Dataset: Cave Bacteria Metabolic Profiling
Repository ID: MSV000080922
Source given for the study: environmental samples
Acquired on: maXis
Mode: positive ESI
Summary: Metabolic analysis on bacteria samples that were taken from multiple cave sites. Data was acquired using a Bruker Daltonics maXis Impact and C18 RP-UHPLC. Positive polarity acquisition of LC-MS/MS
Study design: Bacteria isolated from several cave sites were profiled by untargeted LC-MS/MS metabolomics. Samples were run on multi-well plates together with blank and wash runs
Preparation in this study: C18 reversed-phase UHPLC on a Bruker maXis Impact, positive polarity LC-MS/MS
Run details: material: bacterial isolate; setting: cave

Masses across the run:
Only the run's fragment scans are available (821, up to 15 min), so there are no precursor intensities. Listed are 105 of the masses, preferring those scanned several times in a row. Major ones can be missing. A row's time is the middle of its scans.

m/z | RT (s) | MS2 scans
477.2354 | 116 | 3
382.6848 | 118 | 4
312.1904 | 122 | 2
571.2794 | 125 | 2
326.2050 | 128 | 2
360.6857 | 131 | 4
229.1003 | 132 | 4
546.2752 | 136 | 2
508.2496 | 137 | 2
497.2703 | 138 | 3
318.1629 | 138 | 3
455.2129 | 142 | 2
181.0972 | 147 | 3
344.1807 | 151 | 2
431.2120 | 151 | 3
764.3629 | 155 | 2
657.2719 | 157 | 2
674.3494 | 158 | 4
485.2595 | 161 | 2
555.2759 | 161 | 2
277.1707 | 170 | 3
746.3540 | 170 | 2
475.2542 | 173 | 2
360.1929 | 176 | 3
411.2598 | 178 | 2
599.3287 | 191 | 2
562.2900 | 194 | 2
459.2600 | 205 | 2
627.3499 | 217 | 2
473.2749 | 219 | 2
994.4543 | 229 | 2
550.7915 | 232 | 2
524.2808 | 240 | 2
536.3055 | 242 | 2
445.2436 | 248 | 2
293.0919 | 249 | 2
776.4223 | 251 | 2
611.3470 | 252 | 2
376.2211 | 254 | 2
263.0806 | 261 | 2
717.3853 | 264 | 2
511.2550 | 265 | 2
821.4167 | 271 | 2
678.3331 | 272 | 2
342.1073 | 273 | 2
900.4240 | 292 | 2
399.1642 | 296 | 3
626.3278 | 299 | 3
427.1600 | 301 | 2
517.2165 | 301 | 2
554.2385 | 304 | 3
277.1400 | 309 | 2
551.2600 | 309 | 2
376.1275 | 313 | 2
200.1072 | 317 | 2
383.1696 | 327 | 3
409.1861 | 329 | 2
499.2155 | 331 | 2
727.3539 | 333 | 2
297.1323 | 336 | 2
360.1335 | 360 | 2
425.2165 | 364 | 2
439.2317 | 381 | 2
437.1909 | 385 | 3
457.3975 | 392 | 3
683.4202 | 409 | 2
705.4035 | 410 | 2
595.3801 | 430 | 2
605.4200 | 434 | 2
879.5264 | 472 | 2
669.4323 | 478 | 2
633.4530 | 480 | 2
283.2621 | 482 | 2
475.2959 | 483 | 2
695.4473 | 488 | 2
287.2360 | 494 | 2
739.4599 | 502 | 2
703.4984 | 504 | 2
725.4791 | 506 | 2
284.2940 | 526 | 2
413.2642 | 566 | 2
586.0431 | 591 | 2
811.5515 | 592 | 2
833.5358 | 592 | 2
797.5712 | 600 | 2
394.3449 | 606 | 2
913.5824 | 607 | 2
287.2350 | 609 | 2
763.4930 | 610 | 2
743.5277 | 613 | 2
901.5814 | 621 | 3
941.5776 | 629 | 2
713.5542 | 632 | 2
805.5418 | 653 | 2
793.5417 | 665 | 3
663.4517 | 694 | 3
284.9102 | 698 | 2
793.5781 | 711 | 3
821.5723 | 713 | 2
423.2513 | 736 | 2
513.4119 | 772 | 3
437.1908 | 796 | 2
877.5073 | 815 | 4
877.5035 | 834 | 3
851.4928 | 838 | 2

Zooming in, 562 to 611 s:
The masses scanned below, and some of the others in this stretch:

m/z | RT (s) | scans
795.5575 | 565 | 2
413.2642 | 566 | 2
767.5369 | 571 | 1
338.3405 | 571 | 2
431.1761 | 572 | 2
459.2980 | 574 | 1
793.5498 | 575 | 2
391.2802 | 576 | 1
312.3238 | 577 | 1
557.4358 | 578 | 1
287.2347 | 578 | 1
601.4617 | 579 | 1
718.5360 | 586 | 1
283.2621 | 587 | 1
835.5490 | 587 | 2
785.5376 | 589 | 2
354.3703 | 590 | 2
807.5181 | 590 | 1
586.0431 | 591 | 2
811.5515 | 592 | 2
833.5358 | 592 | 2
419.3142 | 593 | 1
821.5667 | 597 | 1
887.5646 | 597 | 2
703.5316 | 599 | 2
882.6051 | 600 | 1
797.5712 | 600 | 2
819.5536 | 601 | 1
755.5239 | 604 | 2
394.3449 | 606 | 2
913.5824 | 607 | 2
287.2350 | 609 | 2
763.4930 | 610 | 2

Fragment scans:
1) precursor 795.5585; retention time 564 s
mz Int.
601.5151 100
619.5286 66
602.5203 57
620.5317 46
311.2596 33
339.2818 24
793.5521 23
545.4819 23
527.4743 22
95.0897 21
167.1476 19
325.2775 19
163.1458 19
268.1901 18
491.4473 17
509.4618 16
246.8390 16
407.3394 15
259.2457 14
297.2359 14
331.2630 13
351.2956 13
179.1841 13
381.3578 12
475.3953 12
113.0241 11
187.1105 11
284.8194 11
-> Mass differences fit C6H8O6 to 619.5286. Low-mass fragments fit 113.0241 C5H5O3+.

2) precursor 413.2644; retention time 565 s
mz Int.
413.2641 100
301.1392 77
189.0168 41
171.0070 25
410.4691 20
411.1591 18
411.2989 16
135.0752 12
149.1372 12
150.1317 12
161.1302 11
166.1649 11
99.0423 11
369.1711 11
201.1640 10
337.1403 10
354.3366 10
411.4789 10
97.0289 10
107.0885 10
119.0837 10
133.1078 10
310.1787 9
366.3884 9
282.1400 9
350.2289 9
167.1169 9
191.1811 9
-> [M+Na]+ of C24H38O4; a weak lead is Dioctyl Phthalate, CCCCCCCCOC(=O)c1ccccc1C(=O)OCCCCCCCC or something close to it.

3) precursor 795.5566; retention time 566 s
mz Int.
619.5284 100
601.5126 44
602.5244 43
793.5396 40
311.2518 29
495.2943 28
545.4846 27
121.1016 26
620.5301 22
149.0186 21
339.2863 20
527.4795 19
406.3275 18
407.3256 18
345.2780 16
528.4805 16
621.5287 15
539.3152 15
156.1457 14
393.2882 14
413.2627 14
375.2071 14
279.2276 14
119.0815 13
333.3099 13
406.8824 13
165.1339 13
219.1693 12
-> Mass differences fit C6H8O6 to 619.5284.

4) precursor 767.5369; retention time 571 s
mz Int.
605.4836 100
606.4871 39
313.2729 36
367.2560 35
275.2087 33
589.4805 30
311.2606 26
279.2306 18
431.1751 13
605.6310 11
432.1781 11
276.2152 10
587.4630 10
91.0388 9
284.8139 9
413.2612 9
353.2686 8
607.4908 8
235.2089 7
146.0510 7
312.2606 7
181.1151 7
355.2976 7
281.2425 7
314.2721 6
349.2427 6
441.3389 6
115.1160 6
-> Mass differences fit C6H10O5 to 605.4836. Low-mass fragments fit 91.0388 C3H7O3+.

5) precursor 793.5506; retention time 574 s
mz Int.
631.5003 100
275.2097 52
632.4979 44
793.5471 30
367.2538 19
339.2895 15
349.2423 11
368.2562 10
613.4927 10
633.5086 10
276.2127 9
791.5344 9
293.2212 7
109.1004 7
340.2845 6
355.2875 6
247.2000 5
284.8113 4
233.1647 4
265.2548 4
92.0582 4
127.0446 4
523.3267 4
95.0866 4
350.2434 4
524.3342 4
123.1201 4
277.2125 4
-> Mass differences fit C6H10O5 to 631.5003, C6H12O6 to 613.4927.

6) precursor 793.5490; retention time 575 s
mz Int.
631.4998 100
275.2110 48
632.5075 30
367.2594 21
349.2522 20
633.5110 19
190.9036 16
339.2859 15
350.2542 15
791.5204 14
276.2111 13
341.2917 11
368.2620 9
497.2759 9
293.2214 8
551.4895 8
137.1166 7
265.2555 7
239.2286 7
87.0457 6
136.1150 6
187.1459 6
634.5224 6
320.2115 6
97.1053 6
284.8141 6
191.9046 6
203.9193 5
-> Mass differences fit C6H10O5 to 631.4998. Low-mass fragments fit 87.0457 C4H7O2+.

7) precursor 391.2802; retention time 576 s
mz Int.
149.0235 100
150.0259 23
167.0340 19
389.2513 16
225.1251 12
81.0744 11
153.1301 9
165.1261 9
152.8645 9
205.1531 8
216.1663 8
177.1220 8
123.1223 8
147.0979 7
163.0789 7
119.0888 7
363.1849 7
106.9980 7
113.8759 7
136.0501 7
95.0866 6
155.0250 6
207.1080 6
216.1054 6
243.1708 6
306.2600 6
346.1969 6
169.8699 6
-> Ion formula C24H39O4+; adduct and structure open. A better scan would help confirm this.
Fragment ions:
167.0340 C8H7O4+
165.1261 C11H17O+
149.0235 C8H5O3+
95.0866 C7H11+

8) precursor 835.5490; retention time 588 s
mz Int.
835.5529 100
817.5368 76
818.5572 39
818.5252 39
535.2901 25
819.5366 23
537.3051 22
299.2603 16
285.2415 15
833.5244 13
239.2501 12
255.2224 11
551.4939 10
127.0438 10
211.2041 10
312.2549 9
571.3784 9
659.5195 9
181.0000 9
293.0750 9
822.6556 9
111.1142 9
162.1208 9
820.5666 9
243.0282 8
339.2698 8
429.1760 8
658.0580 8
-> Mass differences fit NH3 to 818.5252, H2O to 817.5368, C6H8O6 to 659.5195.

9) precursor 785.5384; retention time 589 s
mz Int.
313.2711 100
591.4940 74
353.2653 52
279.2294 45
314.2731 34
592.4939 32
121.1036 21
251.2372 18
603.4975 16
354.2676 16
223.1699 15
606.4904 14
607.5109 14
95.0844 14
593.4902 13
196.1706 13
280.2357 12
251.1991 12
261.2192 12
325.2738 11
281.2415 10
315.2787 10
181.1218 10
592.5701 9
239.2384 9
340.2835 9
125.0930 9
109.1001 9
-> Ion formula probably C41H79NaO10P+. A better scan would help confirm this.
Fragment ions:
313.2711 C19H37O3+
239.2384 C16H31O+
223.1699 C14H23O2+
125.0930 C6H14NaO+

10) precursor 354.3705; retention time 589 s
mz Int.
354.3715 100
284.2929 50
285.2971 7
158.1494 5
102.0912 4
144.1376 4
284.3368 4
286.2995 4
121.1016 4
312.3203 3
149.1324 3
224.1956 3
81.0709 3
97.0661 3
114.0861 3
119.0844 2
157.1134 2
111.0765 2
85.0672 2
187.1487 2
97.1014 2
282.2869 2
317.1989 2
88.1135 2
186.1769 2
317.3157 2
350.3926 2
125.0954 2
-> Likely formula C23H47NO ([M+H]+, ion C23H48NO+).
Fragment ions:
354.3715 C23H48NO+ precursor
284.2929 C18H38NO+
149.1324 C11H17+
144.1376 C8H18NO+
125.0954 C8H13O+
121.1016 C9H13+
102.0912 C5H12NO+
97.1014 C7H13+
97.0661 C6H9O+
88.1135 C5H14N+
81.0709 C6H9+
Candidates for C23H47NO [M+H]+, with the chance of each:
amylamine-C18:0, CCCCCCCCCCCCCCCCCC(=O)NCCCCC, p=9%
N-(3-methylbutyl)octadecanamide, CCCCCCCCCCCCCCCCCC(=O)NCCC(C)C, p=8%
N-undecyldodecanamide, CCCCCCCCCCCNC(=O)CCCCCCCCCCC, p=4%
none of these, p=79%

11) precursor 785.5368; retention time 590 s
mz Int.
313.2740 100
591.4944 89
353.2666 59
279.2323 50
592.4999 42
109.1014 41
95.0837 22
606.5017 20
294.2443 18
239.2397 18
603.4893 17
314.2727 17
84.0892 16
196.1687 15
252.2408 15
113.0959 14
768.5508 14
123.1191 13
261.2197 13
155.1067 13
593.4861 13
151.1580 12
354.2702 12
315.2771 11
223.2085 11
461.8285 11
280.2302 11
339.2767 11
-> Ion formula probably C41H79NaO10P+.
Fragment ions:
313.2740 C19H37O3+
239.2397 C16H31O+
155.1067 C9H15O2+
113.0959 C7H13O+
109.1014 C8H13+

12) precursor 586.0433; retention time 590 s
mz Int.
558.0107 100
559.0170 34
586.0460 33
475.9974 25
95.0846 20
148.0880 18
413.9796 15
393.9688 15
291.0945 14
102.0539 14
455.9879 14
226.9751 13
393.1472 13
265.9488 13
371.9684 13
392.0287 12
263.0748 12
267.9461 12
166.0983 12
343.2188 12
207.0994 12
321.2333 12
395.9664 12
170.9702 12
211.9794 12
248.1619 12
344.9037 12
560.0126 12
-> Mass differences fit C2H4 to 558.0107. Low-mass fragments fit 102.0539 C4H8NO2+.

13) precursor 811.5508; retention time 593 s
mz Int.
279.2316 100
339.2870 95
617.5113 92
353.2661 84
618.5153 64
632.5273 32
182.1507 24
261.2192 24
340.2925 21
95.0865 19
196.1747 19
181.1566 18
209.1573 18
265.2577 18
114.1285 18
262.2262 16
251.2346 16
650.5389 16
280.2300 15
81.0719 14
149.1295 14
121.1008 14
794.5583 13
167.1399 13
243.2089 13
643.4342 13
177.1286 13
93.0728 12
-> Low-mass fragments fit 114.1285 C7H16N+, 95.0865 C7H11+.

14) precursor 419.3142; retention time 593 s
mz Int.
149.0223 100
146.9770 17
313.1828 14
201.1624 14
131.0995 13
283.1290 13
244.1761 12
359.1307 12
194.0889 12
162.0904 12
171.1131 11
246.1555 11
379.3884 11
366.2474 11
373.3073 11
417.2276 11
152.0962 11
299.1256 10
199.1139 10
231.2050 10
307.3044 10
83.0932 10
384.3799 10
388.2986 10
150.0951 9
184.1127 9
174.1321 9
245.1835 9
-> Ion formula probably C26H43O4+. Much of the strong signal is not assigned to this ion.

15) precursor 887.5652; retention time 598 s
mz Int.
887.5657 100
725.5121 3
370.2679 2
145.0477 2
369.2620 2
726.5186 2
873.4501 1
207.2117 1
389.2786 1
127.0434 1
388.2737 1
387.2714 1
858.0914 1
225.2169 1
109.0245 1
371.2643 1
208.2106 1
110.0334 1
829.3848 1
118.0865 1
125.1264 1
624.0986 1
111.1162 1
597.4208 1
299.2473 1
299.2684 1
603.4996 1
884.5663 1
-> Mass differences fit C6H10O5 to 725.5121. Low-mass fragments fit 118.0865 C5H12NO2+, 111.1162 C8H15+.

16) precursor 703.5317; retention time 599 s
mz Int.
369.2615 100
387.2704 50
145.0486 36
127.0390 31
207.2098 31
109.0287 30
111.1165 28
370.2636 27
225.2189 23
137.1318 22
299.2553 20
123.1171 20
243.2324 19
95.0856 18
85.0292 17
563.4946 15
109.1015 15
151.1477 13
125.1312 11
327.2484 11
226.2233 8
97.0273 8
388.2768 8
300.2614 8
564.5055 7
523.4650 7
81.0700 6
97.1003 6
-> Likely formula C39H74O10 ([M+H]+, ion C39H75O10+).
Fragment ions:
563.4946 C32H67O7+
387.2704 C21H39O6+
299.2553 C18H35O3+
243.2324 C15H31O2+
225.2189 C15H29O+
207.2098 C15H27+
151.1477 C11H19+
145.0486 C6H9O4+
137.1318 C10H17+
127.0390 C6H7O3+
125.1312 C9H17+
123.1171 C9H15+
111.1165 C8H15+
109.1015 C8H13+
109.0287 C6H5O2+
97.1003 C7H13+
97.0273 C5H5O2+
95.0856 C7H11+
85.0292 C4H5O2+
81.0700 C6H9+

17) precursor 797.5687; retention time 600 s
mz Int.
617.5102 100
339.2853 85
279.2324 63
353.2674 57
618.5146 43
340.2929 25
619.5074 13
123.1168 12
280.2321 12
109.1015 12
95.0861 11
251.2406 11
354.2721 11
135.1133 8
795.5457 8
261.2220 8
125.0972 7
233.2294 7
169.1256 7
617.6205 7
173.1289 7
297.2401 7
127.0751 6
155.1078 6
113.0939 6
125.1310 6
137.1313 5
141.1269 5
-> Mass differences fit C6H12O6 to 617.5102. Low-mass fragments fit 125.1310 C9H17+.

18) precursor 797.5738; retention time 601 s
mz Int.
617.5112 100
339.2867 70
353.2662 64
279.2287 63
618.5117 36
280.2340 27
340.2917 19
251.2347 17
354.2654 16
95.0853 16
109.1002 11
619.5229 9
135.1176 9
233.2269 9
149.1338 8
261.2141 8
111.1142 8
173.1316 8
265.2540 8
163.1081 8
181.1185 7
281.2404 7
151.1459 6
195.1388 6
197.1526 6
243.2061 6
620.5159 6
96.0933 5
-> Mass differences fit C6H12O6 to 617.5112. Low-mass fragments fit 149.1338 C11H17+, 135.1176 C10H15+.

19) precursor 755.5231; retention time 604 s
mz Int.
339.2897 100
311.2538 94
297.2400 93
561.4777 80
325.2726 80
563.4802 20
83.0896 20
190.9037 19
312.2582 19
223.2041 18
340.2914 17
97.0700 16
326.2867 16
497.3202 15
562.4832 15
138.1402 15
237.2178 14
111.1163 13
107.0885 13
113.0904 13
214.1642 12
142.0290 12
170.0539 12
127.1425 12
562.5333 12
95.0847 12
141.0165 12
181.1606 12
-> Ion formula probably C42H76O9P+.
Fragment ions:
497.3202 C24H50O8P+
339.2897 C21H39O3+
325.2726 C20H37O3+
297.2400 C18H33O3+
223.2041 C15H27O+
181.1606 C12H21O+
141.0165 C6H5O4+
111.1163 C8H15+
95.0847 C7H11+

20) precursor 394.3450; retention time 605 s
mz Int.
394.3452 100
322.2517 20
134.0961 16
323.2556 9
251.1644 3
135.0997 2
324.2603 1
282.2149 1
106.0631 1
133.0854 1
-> Tentatively DODPA, CC(C)(C)CC(C)(C)c1ccc(Nc2ccc(C(C)(C)CC(C)(C)C)cc2)cc1 (C28H43N, [M+H]+). Likely class: Benzene and substituted derivatives.
Fragment ions:
394.3452 C28H44N+ precursor
322.2517 C23H32N+
134.0961 C9H12N+
Candidates for C28H43N [M+H]+, with the chance of each:
DODPA, CC(C)(C)CC(C)(C)c1ccc(Nc2ccc(C(C)(C)CC(C)(C)C)cc2)cc1, p=70%
CCCCCC(C)(C)c1ccc(Nc2ccc(C(C)(C)CCCCC)cc2)cc1, p=12%
CCC(C)(C)C(C)(C)c1ccc(Nc2ccc(C(C)(C)C(C)(C)CC)cc2)cc1, p=4%
none of these, p=14%

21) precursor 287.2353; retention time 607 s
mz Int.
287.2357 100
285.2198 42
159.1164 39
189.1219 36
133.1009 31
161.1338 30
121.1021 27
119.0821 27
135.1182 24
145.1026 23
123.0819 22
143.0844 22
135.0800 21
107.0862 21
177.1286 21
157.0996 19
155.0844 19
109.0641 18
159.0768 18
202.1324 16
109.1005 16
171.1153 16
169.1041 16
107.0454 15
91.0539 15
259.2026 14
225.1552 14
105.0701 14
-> Ion formula probably C20H31O+.
Fragment ions:
287.2357 C20H31O+ precursor
177.1286 C12H17O+
171.1153 C13H15+
161.1338 C12H17+
159.1164 C12H15+
157.0996 C12H13+
155.0844 C12H11+
145.1026 C11H13+
143.0844 C11H11+
135.1182 C10H15+
135.0800 C9H11O+
133.1009 C10H13+
123.0819 C8H11O+
121.1021 C9H13+
109.1005 C8H13+
109.0641 C7H9O+
107.0862 C8H11+
105.0701 C8H9+
91.0539 C7H7+

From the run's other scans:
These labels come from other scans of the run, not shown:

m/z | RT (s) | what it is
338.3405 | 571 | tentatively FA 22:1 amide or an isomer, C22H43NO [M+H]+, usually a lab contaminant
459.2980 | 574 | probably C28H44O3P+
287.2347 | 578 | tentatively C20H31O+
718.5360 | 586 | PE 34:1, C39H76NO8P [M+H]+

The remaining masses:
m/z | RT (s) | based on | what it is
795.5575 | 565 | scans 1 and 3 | not assigned
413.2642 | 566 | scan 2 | tentatively Dioctyl Phthalate or an isomer, C24H38O4 [M+Na]+, usually a lab contaminant
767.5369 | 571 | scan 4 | not assigned
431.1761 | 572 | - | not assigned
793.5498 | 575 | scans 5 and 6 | not assigned
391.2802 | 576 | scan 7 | probably C24H39O4+
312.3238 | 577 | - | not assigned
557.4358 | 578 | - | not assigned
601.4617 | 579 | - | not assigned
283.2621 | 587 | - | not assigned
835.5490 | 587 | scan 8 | not assigned
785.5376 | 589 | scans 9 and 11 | tentatively C41H79NaO10P+
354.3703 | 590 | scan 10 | probably C23H47NO [M+H]+
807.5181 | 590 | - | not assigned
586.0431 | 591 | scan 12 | not assigned
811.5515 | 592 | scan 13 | not assigned
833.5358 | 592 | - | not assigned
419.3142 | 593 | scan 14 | tentatively C26H43O4+ (the spectrum may be mixed)
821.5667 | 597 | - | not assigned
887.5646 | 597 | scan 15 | not assigned
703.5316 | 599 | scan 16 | probably C39H74O10 [M+H]+
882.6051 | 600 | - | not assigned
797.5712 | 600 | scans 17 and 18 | not assigned
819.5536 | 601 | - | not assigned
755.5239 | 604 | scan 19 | tentatively C42H76O9P+
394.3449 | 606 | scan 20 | tentatively DODPA, C28H43N [M+H]+, usually a lab contaminant
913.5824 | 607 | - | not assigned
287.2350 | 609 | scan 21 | tentatively C20H31O+
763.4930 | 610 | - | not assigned